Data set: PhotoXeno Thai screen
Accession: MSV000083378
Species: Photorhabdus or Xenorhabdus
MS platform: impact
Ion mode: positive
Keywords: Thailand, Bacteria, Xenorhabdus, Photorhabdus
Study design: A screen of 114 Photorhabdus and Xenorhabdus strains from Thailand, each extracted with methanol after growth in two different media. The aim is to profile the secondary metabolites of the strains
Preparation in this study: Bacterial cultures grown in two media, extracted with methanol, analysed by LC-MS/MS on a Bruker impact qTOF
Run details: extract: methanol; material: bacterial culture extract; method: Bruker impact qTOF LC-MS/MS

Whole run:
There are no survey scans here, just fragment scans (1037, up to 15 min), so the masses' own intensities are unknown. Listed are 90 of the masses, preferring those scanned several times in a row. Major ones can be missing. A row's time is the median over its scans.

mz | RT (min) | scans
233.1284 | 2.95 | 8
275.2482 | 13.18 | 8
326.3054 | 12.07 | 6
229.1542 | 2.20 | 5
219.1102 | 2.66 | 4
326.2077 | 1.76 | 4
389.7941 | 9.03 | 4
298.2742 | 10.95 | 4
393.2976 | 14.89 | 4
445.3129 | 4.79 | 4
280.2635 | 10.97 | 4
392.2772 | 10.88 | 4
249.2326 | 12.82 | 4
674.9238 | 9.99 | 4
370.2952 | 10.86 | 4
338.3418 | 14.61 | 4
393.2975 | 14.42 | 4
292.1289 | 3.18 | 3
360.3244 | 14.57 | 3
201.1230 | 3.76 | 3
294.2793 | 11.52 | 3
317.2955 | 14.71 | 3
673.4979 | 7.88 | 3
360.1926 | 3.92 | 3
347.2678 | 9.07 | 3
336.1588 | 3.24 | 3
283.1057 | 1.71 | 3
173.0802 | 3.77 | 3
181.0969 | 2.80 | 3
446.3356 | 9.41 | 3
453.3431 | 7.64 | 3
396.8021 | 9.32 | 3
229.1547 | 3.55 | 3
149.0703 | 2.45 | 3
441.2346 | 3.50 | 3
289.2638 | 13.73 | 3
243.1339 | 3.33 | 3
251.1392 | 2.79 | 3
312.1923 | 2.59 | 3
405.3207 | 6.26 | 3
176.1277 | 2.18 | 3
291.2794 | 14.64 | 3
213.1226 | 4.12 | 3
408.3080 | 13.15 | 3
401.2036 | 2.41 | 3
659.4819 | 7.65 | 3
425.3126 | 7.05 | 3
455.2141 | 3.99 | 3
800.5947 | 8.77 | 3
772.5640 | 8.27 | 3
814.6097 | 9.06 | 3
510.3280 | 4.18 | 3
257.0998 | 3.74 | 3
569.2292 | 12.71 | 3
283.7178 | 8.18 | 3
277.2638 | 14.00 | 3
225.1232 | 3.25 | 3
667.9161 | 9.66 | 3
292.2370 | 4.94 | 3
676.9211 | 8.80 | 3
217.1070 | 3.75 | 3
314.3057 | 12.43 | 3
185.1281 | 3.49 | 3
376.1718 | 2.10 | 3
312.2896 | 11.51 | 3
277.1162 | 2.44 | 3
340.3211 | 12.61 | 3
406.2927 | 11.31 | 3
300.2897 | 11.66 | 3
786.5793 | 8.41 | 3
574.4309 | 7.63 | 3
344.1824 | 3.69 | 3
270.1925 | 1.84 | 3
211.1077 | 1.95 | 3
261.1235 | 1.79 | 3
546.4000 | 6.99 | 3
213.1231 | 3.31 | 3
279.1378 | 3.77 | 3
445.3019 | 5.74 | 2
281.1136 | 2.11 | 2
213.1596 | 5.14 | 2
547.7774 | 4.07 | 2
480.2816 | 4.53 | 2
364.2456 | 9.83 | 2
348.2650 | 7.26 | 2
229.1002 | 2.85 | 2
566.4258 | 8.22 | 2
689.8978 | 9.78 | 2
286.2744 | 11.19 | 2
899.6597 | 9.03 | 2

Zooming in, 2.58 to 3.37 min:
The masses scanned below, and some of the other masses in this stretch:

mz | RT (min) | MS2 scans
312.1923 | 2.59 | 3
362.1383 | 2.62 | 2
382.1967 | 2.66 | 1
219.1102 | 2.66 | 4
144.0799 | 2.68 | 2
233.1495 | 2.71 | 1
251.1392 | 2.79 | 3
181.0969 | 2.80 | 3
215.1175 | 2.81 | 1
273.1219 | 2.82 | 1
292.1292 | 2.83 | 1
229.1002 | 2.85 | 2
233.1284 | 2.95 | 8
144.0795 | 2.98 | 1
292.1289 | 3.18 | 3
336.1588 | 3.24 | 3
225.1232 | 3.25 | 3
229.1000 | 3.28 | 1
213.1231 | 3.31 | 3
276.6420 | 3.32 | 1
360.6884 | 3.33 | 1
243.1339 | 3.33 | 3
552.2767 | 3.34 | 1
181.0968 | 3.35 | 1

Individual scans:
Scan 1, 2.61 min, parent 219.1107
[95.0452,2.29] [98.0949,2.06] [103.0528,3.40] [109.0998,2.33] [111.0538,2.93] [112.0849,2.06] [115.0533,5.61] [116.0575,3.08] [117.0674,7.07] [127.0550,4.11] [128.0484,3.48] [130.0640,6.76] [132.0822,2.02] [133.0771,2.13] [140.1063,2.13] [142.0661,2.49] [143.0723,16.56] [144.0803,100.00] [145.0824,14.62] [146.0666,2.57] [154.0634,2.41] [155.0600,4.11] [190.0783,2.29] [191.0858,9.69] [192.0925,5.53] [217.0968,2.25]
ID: Tentative composition C12H15N2O2+. This scan alone may not settle the call.
Annotated peaks:
  155.0600 = C10H7N2+
  144.0803 = C10H10N+ (loss of C2H5NO2)
  130.0640 = C9H8N+ (loss of C3H7NO2)
  127.0550 = C10H7+ (loss of C2H8N2O2)
  117.0674 = C9H9+ (loss of C3H6N2O2)
  115.0533 = C9H7+ (loss of C3H8N2O2)

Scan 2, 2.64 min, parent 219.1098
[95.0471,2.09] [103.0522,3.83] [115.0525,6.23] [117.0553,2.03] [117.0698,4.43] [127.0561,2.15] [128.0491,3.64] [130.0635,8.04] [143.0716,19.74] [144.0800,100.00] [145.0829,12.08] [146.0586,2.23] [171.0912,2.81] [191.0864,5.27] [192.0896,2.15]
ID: Tentative composition C12H15N2O2+. This scan alone may not settle the call.
Annotated peaks:
  144.0800 = C10H10N+ (loss of C2H5NO2)
  130.0635 = C9H8N+ (loss of C3H7NO2)
  117.0698 = C9H9+ (loss of C3H6N2O2)
  115.0525 = C9H7+ (loss of C3H8N2O2)

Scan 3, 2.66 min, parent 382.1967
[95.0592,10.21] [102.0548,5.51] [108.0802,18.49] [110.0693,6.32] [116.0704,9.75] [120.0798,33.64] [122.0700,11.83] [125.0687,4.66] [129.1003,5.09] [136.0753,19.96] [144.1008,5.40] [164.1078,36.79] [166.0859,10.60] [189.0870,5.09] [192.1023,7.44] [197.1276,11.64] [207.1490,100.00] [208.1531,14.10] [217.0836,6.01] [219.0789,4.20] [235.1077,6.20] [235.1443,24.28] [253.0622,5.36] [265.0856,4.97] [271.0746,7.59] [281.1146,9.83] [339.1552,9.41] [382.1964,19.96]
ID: Small ions: 116.0704 C5H10NO2+, 102.0548 C4H8NO2+. Formula candidates: C18H28N3O6+ 0.24.

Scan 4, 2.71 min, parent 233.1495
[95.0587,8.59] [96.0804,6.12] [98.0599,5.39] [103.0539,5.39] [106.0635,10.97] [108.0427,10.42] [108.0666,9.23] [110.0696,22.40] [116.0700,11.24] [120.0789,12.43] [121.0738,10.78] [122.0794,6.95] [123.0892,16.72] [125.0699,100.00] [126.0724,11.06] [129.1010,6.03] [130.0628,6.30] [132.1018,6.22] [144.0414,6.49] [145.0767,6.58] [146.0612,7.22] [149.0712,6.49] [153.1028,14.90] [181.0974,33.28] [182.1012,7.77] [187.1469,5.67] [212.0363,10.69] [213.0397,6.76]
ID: Small ions: 122.0794 C4H12NO3+, 116.0700 C5H10NO2+. Formula candidates: C10H21N2O4+ 0.46.

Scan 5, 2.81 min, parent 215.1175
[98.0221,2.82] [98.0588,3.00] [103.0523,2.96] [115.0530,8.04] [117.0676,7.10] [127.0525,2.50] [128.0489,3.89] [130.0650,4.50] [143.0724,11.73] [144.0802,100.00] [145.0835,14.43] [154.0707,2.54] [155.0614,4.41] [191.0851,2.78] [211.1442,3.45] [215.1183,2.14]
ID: Likely formula C13H14N2O ([M+H]+, ion C13H15N2O+).
Chance of each structure for C13H14N2O [M+H]+:
  C3 1 N-Acyl Tryptamine, C=CC(=O)NCCc1c[nH]c2ccccc12: 0.13
  other: 0.87
Annotated peaks:
  215.1183 = precursor
  155.0614 = C10H7N2+ (loss of C3H8O)
  144.0802 = C10H10N+ (loss of C3H5NO)
  130.0650 = C9H8N+ (loss of C4H7NO)
  117.0676 = C9H9+ (loss of C4H6N2O)
  115.0530 = C9H7+ (loss of C4H8N2O)

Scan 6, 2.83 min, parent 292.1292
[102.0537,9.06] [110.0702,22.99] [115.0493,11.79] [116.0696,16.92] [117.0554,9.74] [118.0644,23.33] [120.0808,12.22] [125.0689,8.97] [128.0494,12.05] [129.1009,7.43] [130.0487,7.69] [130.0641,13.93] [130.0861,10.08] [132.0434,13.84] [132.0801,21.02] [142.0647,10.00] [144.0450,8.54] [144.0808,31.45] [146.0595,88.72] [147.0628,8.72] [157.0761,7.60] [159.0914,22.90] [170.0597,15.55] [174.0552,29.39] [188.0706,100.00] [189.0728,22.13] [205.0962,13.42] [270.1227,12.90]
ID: Tentatively NC(CO)C(=O)NC(Cc1c[nH]c2ccccc12)C(=O)O or a related isomer (C14H17N3O4, [M+H]+). Class: Carboxylic acids and derivatives.
Annotated peaks:
  205.0962 = C11H13N2O2+ (loss of C3H5NO2)
  188.0706 = C11H10NO2+ (loss of C3H8N2O2)
  174.0552 = C10H8NO2+ (loss of C4H10N2O2)
  170.0597 = C11H8NO+ (loss of C3H10N2O3)
  159.0914 = C10H11N2+ (loss of C4H7NO4)
  157.0761 = C10H9N2+ (loss of C4H9NO4)
  146.0595 = C9H8NO+ (loss of C5H10N2O3)
  144.0808 = C10H10N+ (loss of C4H8N2O4)
  144.0450 = C9H6NO+ (loss of C5H12N2O3)
  142.0647 = C10H8N+ (loss of C4H10N2O4)
  132.0801 = C9H10N+ (loss of C5H8N2O4)
  132.0434 = C8H6NO+ (loss of C6H12N2O3)
  130.0861 = C6H12NO2+ (loss of C8H6N2O2)
  130.0641 = C9H8N+ (loss of C5H10N2O4)
  130.0487 = C5H8NO3+ (loss of C9H10N2O)
  128.0494 = C9H6N+ (loss of C5H12N2O4)
  125.0689 = C6H9N2O+ (loss of C8H9NO3)
  120.0808 = C8H10N+ (loss of C6H8N2O4)
  118.0644 = C8H8N+ (loss of C6H10N2O4)
  117.0554 = C5H9O3+ (loss of C9H9N3O)
  116.0696 = C5H10NO2+ (loss of C9H8N2O2)
  115.0493 = C4H7N2O2+ (loss of C10H11NO2)
  110.0702 = C5H8N3+ (loss of C9H10O4)
  102.0537 = C4H8NO2+ (loss of C10H10N2O2)

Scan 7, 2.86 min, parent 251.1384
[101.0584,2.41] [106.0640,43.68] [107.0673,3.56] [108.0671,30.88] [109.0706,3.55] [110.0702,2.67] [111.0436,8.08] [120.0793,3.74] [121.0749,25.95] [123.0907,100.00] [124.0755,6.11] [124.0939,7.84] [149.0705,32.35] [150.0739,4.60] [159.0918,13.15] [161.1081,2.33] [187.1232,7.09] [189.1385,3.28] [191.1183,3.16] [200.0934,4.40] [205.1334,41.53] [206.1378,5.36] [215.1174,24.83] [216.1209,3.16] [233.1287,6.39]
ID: Tentative composition C13H19N2O3+. This ion alone may not settle the call.
Annotated peaks:
  233.1287 = C13H17N2O2+ (loss of H2O)
  215.1174 = C13H15N2O+ (loss of 2 H2O)
  205.1334 = C12H17N2O+ (loss of CH2O2)
  187.1232 = C12H15N2+ (loss of CH2O2 + H2O)
  159.0918 = C10H11N2+ (loss of C3H8O3)
  149.0705 = C8H9N2O+ (loss of C5H10O2)
  124.0755 = C7H10NO+ (loss of C6H9NO2)
  123.0907 = C7H11N2+ (loss of C6H8O3)
  121.0749 = C7H9N2+ (loss of C6H10O3)
  111.0436 = C6H7O2+ (loss of C7H12N2O)
  106.0640 = C7H8N+ (loss of C6H11NO3)

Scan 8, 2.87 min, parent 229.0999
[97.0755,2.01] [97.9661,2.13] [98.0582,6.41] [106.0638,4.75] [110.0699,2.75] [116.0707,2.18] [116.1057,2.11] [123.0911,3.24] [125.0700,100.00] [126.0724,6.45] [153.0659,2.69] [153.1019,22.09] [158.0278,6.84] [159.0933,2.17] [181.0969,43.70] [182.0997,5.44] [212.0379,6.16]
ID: Tentatively cyclo(methionylpropyl), CSCCC1NC(=O)C2CCCN2C1=O or a related isomer (C10H16N2O2S, [M+H]+).
Annotated peaks:
  181.0969 = C9H13N2O2+ (loss of CH4S)
  158.0278 = C6H8NO2S+ (loss of C4H9N)
  153.1019 = C8H13N2O+ (loss of C2H4OS)
  125.0700 = C6H9N2O+ (loss of C4H8OS)
  106.0638 = C7H8N+ (loss of C3H9NO2S)
  98.0582 = C5H8NO+ (loss of C5H9NOS)

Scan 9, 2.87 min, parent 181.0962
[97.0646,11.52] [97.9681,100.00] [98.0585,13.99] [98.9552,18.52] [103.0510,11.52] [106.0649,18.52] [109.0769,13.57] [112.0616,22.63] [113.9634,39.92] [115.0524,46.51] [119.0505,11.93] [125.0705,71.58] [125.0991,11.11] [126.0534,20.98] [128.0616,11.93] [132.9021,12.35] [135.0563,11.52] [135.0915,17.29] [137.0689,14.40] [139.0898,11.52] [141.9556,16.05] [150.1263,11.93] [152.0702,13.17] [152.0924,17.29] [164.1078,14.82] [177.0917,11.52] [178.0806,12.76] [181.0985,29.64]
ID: Tentative composition C9H13N2O2+. This scan alone may not settle the call. Much of the strong signal is not assigned to this ion.

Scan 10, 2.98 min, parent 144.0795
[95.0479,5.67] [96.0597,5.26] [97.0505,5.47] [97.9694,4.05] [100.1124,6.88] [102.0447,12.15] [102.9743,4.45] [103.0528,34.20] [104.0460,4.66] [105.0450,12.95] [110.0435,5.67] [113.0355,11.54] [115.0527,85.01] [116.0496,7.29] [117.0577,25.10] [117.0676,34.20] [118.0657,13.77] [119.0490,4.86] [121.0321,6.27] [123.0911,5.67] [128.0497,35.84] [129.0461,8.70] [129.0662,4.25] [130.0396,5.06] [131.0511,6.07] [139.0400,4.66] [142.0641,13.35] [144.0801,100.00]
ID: Ion formula C10H10N+; adduct and structure open.
Annotated peaks:
  144.0801 = precursor
  128.0497 = C9H6N+ (loss of CH4)
  118.0657 = C8H8N+ (loss of C2H2)
  117.0676 = C9H9+ (loss of HCN)
  116.0496 = C8H6N+ (loss of C2H4)
  115.0527 = C9H7+ (loss of CH3N)
  103.0528 = C8H7+ (loss of C2H3N)

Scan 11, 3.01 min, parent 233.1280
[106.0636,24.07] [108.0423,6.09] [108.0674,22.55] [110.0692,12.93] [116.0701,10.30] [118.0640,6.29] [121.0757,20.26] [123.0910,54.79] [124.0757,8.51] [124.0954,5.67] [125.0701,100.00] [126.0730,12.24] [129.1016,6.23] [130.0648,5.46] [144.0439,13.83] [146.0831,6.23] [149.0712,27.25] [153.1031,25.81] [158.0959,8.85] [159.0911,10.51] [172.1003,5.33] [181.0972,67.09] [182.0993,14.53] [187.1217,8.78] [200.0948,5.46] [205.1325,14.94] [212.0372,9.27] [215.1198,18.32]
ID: Tentative composition C13H17N2O2+. This scan alone may not settle the call.
Annotated peaks:
  205.1325 = C12H17N2O+ (loss of CO)
  187.1217 = C12H15N2+ (loss of CH2O2)
  181.0972 = C9H13N2O2+ (loss of C4H4)
  159.0911 = C10H11N2+ (loss of C3H6O2)
  158.0959 = C11H12N+ (loss of C2H5NO2)
  153.1031 = C8H13N2O+ (loss of C5H4O)
  149.0712 = C8H9N2O+ (loss of C5H8O)
  144.0439 = C9H6NO+ (loss of C4H11NO)
  130.0648 = C9H8N+ (loss of C4H9NO2)
  125.0701 = C6H9N2O+ (loss of C7H8O)
  124.0757 = C7H10NO+ (loss of C6H7NO)
  123.0910 = C7H11N2+ (loss of C6H6O2)
  121.0757 = C7H9N2+ (loss of C6H8O2)
  118.0640 = C8H8N+ (loss of C5H9NO2)
  116.0701 = C5H10NO2+ (loss of C8H7N)
  108.0423 = C6H6NO+ (loss of C7H11NO)
  106.0636 = C7H8N+ (loss of C6H9NO2)

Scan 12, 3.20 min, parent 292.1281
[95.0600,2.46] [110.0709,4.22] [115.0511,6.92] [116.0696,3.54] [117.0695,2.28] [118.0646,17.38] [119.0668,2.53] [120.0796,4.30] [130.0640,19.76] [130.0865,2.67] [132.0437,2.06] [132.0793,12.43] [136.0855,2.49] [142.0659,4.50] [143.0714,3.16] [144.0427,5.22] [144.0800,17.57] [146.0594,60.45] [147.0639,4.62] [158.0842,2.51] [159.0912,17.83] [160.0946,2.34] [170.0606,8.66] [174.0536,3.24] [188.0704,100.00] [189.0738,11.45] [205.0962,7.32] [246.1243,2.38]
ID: Tentatively NC(CO)C(=O)NC(Cc1c[nH]c2ccccc12)C(=O)O or a related isomer (C14H17N3O4, [M+H]+).
Annotated peaks:
  205.0962 = C11H13N2O2+ (loss of C3H5NO2)
  188.0704 = C11H10NO2+ (loss of C3H8N2O2)
  170.0606 = C11H8NO+ (loss of C3H10N2O3)
  159.0912 = C10H11N2+ (loss of C4H7NO4)
  146.0594 = C9H8NO+ (loss of C5H10N2O3)
  144.0800 = C10H10N+ (loss of C4H8N2O4)
  144.0427 = C9H6NO+ (loss of C5H12N2O3)
  142.0659 = C10H8N+ (loss of C4H10N2O4)
  132.0793 = C9H10N+ (loss of C5H8N2O4)
  130.0640 = C9H8N+ (loss of C5H10N2O4)
  120.0796 = C8H10N+ (loss of C6H8N2O4)
  118.0646 = C8H8N+ (loss of C6H10N2O4)
  115.0511 = C4H7N2O2+ (loss of C10H11NO2)
  110.0709 = C5H8N3+ (loss of C9H10O4)

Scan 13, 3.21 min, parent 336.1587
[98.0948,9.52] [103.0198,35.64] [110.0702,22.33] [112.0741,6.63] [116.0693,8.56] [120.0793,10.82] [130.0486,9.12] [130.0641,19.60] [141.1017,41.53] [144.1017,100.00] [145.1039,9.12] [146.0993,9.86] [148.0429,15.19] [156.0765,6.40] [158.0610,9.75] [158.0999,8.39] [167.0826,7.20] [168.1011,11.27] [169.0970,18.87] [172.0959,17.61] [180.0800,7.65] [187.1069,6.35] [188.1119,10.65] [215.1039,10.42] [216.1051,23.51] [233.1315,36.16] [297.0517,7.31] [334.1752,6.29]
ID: Small ions: 116.0693 C5H10NO2+, 98.0948 C6H12N+. Formula candidates: C13H26N3O5S+ 0.19.

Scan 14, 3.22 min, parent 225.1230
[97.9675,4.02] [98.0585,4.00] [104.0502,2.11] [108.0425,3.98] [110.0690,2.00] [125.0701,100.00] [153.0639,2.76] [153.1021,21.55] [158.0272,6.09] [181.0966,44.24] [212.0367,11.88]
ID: Ion formula C11H17N2O3+; adduct and structure open.
Annotated peaks:
  181.0966 = C9H13N2O2+ (loss of C2H4O)
  153.1021 = C8H13N2O+ (loss of C3H4O2)
  125.0701 = C6H9N2O+ (loss of C5H8O2)
  98.0585 = C5H8NO+ (loss of C6H9NO2)

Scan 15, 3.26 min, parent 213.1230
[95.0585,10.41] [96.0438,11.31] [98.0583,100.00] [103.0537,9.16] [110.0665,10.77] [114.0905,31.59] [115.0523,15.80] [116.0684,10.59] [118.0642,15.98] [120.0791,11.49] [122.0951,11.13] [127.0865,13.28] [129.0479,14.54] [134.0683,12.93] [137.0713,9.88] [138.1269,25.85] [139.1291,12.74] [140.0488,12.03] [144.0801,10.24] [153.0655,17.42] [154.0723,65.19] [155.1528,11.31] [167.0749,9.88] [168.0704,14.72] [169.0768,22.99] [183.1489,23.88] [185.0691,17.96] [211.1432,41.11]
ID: Tentative composition C10H17N2O3+.
Annotated peaks:
  153.0655 = C7H9N2O2+ (loss of C3H8O)
  138.1269 = C9H16N+ (loss of CHNO3)
  137.0713 = C7H9N2O+ (loss of C3H8O2)
  127.0865 = C6H11N2O+ (loss of C4H6O2)
  122.0951 = C8H12N+ (loss of C2H5NO3)
  120.0791 = C8H10N+ (loss of C2H7NO3)
  118.0642 = C8H8N+
  116.0684 = C5H10NO2+ (loss of C5H7NO)
  115.0523 = C9H7+
  114.0905 = C6H12NO+ (loss of C4H5NO2)
  103.0537 = C8H7+
  98.0583 = C5H8NO+ (loss of C5H9NO2)
  96.0438 = C5H6NO+ (loss of C5H11NO2)
  95.0585 = C5H7N2+ (loss of C5H10O3)

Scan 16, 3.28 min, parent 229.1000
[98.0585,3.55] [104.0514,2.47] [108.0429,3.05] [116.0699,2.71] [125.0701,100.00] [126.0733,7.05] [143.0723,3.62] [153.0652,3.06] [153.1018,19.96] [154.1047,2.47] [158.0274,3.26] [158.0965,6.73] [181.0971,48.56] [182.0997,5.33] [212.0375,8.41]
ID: Tentatively cyclo(methionylpropyl), CSCCC1NC(=O)C2CCCN2C1=O or a related isomer (C10H16N2O2S, [M+H]+).
Annotated peaks:
  181.0971 = C9H13N2O2+ (loss of CH4S)
  153.1018 = C8H13N2O+ (loss of C2H4OS)
  125.0701 = C6H9N2O+ (loss of C4H8OS)

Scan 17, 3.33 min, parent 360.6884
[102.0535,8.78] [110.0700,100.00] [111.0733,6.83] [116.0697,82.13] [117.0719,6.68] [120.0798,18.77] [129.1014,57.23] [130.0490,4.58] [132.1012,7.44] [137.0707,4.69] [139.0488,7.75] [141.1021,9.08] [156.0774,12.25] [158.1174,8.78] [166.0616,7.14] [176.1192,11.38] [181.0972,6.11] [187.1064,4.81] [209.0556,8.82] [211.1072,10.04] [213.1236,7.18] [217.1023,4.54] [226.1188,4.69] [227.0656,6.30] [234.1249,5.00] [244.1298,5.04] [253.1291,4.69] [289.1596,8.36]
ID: Small ions: 116.0697 C5H10NO2+, 102.0535 C4H8NO2+.

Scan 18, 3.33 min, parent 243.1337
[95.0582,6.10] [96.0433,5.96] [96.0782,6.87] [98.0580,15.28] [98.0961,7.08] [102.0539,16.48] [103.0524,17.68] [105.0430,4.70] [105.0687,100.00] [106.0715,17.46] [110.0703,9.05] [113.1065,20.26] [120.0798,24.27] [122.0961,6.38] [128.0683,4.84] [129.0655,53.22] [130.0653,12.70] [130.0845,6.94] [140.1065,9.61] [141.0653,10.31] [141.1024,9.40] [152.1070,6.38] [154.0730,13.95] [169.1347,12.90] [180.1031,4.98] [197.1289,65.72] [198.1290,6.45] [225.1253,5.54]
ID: Likely formula C11H18N2O4 ([M+H]+, ion C11H19N2O4+).
Annotated peaks:
  197.1289 = C10H17N2O2+ (loss of CH2O2)
  152.1070 = C9H14NO+ (loss of C2H5NO3)
  141.1024 = C7H13N2O+ (loss of C4H6O3)
  141.0653 = C6H9N2O2+ (loss of C5H10O2)
  140.1065 = C8H14NO+ (loss of C3H5NO3)
  130.0845 = C6H12NO2+ (loss of C5H7NO2)
  130.0653 = C9H8N+
  129.0655 = C5H9N2O2+ (loss of C6H10O2)
  128.0683 = C6H10NO2+ (loss of C5H9NO2)
  122.0961 = C8H12N+ (loss of C3H7NO4)
  120.0798 = C8H10N+ (loss of C3H9NO4)
  113.1065 = C6H13N2+ (loss of C5H6O4)
  105.0687 = C8H9+ (loss of C3H10N2O4)
  105.0430 = C6H5N2+
  103.0524 = C8H7+
  102.0539 = C4H8NO2+ (loss of C7H11NO2)
  98.0961 = C6H12N+ (loss of C5H7NO4)
  98.0580 = C5H8NO+ (loss of C6H11NO3)
  96.0433 = C5H6NO+ (loss of C6H13NO3)
  95.0582 = C5H7N2+ (loss of C6H12O4)

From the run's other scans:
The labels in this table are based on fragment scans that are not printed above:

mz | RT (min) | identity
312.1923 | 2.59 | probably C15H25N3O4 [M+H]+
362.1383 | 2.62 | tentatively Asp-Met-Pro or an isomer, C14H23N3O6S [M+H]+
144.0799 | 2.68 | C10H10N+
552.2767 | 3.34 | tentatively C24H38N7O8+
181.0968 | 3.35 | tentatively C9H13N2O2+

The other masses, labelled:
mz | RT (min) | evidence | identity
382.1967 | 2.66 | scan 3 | no label
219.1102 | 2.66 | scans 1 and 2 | tentatively C12H15N2O2+
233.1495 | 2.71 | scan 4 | no label
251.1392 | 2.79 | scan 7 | tentatively C13H19N2O3+
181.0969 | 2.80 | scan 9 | tentatively C9H13N2O2+ (the spectrum may be mixed)
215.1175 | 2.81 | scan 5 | probably C13H14N2O [M+H]+
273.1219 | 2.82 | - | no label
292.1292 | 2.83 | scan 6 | tentatively NC(CO)C(=O)NC(Cc1c[nH]c2ccccc12)C(=O)O or an isomer, C14H17N3O4 [M+H]+
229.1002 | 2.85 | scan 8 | tentatively cyclo(methionylpropyl) or an isomer, C10H16N2O2S [M+H]+
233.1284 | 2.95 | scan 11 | tentatively C13H17N2O2+
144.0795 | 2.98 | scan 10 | C10H10N+
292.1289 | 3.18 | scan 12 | tentatively NC(CO)C(=O)NC(Cc1c[nH]c2ccccc12)C(=O)O or an isomer, C14H17N3O4 [M+H]+
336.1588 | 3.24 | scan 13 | no label
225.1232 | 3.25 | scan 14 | C11H17N2O3+
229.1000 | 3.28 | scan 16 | tentatively cyclo(methionylpropyl) or an isomer, C10H16N2O2S [M+H]+
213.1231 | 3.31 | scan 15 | tentatively C10H17N2O3+
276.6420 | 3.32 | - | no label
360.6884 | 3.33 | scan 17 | no label
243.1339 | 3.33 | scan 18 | probably C11H18N2O4 [M+H]+